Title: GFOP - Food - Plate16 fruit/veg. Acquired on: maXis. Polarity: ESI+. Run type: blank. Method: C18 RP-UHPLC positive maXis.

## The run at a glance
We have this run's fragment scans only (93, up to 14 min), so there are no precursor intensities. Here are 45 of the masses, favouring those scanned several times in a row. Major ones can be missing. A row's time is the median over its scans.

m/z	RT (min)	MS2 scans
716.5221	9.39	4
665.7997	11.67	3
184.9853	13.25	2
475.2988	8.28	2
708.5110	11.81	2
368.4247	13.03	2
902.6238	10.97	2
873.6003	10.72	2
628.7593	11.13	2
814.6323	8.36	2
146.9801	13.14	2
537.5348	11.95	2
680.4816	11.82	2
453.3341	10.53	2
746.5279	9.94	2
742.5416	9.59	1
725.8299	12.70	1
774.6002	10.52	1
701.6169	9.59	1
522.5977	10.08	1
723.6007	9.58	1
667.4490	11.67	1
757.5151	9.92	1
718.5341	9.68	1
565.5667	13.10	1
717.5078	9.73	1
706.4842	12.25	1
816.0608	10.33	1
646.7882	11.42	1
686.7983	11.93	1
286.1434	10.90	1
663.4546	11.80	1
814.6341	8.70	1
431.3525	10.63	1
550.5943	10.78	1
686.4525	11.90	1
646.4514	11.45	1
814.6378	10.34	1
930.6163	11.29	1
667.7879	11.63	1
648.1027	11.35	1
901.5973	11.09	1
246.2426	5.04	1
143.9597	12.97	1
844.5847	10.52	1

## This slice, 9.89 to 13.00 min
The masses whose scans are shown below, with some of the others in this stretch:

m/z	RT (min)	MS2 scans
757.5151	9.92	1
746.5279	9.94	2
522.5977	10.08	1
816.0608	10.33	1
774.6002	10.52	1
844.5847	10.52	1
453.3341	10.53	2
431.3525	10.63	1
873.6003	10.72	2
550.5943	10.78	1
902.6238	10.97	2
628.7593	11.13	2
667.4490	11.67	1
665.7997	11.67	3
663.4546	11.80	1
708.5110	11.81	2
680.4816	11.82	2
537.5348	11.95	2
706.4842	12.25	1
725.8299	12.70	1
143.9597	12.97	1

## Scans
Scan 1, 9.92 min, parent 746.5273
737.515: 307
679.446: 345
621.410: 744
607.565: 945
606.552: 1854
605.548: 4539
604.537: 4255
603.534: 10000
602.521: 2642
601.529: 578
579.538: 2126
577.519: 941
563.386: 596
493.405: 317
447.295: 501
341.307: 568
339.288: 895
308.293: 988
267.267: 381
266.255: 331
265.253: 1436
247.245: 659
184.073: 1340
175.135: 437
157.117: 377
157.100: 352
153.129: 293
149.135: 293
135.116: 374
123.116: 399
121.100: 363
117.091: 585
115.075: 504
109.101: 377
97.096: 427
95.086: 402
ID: Tentative composition C36H76NO14+. This spectrum alone may not be enough to confirm it.

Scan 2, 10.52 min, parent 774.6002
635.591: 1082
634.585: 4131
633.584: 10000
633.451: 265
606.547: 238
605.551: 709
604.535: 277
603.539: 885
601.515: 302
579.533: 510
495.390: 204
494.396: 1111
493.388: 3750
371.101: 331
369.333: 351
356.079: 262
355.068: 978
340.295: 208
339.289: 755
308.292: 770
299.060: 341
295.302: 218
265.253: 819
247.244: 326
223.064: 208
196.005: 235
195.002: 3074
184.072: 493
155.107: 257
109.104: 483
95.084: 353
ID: [M+H]+ of PE 38:1, C43H84NO8P (rule-based lipid annotation).
Assigned peaks: m/z 633.584 C41H77O4+; m/z 605.551 C39H73O4+; m/z 579.533 C37H71O4+; m/z 494.396 C26H57NO5P+; m/z 493.388 C30H53O5+; m/z 339.289 C21H39O3+; m/z 265.253 C18H33O+

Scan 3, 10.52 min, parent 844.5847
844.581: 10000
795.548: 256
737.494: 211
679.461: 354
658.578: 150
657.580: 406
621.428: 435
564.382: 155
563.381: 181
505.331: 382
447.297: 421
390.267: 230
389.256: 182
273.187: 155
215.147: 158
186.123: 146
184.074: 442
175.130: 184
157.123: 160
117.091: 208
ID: The ion is best explained as C49H83NO8P+.
Assigned peaks: m/z 844.581 C49H83NO8P+ precursor; m/z 658.578 C42H76NO4+; m/z 657.580 C43H77O4+; m/z 621.428 C36H62O6P+; m/z 564.382 C32H55NO5P+; m/z 389.256 C23H35NO4+•; m/z 184.074 C5H15NO4P+; m/z 117.091 C6H13O2+

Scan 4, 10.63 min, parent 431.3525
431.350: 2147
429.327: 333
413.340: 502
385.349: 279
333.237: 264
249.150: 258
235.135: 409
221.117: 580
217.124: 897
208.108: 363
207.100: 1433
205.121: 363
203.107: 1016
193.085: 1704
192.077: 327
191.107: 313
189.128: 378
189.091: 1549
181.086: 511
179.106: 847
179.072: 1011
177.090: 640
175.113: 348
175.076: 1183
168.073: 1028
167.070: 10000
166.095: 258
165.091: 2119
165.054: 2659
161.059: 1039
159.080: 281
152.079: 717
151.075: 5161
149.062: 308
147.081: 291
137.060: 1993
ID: Tentative composition C28H47O3+. Confidence 0.72.
Assigned peaks: m/z 431.350 C28H47O3+ precursor; m/z 413.340 C28H45O2+ (loss of H2O); m/z 221.117 C13H17O3+; m/z 203.107 C13H15O2+; m/z 193.085 C11H13O3+; m/z 189.091 C12H13O2+; m/z 181.086 C10H13O3+; m/z 179.106 C11H15O2+; m/z 177.090 C11H13O2+; m/z 175.076 C11H11O2+; m/z 167.070 C9H11O3+; m/z 165.091 C10H13O2+; m/z 165.054 C9H9O3+; m/z 161.059 C10H9O2+; m/z 151.075 C9H11O2+; m/z 137.060 C8H9O2+

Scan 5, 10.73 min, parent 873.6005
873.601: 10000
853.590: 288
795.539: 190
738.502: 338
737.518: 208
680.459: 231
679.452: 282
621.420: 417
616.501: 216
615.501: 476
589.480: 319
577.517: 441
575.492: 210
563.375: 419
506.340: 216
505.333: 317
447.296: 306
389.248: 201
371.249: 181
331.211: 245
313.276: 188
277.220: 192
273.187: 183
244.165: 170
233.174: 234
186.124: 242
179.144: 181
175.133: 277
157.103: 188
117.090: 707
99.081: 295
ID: Neutral losses: HF to 853.590.

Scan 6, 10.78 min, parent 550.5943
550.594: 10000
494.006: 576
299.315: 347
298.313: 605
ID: Tentative composition C37H76NO+.

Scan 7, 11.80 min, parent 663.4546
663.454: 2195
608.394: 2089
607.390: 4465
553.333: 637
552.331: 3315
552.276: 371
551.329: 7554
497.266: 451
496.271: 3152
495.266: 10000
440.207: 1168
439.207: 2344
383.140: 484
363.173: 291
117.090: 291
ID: C42H63O4P, seen as [M+H]+. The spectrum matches Tris(2,4-di-tert-butylphenyl)phosphate, CC(C)(C)c1ccc(OP(=O)(Oc2ccc(C(C)(C)C)cc2C(C)(C)C)Oc2ccc(C(C)(C)C)cc2C(C)(C)C)c(C(C)(C)C)c1 (MSI level 2). Compound class: Organic phosphoric acids and derivatives.
Assigned peaks: m/z 663.454 C42H64O4P+ precursor; m/z 607.390 C38H56O4P+ (loss of C4H8); m/z 551.329 C34H48O4P+; m/z 495.266 C30H40O4P+; m/z 383.140 C22H24O4P+

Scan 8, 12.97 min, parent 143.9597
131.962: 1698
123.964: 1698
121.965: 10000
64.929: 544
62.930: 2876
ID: Likely inorganic or metal-containing ion. Confidence 0.80.

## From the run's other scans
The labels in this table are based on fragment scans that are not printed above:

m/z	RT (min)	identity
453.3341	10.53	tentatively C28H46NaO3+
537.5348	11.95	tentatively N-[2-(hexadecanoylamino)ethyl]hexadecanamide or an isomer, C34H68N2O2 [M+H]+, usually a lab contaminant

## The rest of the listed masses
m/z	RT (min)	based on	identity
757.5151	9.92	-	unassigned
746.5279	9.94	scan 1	tentatively C36H76NO14+
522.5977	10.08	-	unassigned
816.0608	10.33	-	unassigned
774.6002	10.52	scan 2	PE 38:1, C43H84NO8P [M+H]+
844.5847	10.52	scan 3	C49H83NO8P+
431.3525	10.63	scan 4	tentatively C28H47O3+
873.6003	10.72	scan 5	unassigned
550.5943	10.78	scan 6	tentatively C37H76NO+
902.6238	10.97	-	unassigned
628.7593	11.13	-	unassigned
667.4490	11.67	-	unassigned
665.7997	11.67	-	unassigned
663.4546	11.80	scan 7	putatively Tris(2,4-di-tert-butylphenyl)phosphate, C42H63O4P [M+H]+, usually a lab contaminant
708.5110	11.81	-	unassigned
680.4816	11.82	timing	probably [M+NH4]+ of the molecule that gives 663.4546 (putatively Tris(2,4-di-tert-butylphenyl)phosphate), usually a lab contaminant
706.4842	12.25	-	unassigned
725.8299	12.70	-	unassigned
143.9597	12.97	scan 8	probably an inorganic or metal-containing ion

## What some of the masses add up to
- At 11.80 min, 2 masses probably come from one molecule, putatively Tris(2,4-di-tert-butylphenyl)phosphate (C42H63O4P), usually a lab contaminant: 663.4546 [M+H]+ and 680.4816 [M+NH4]+.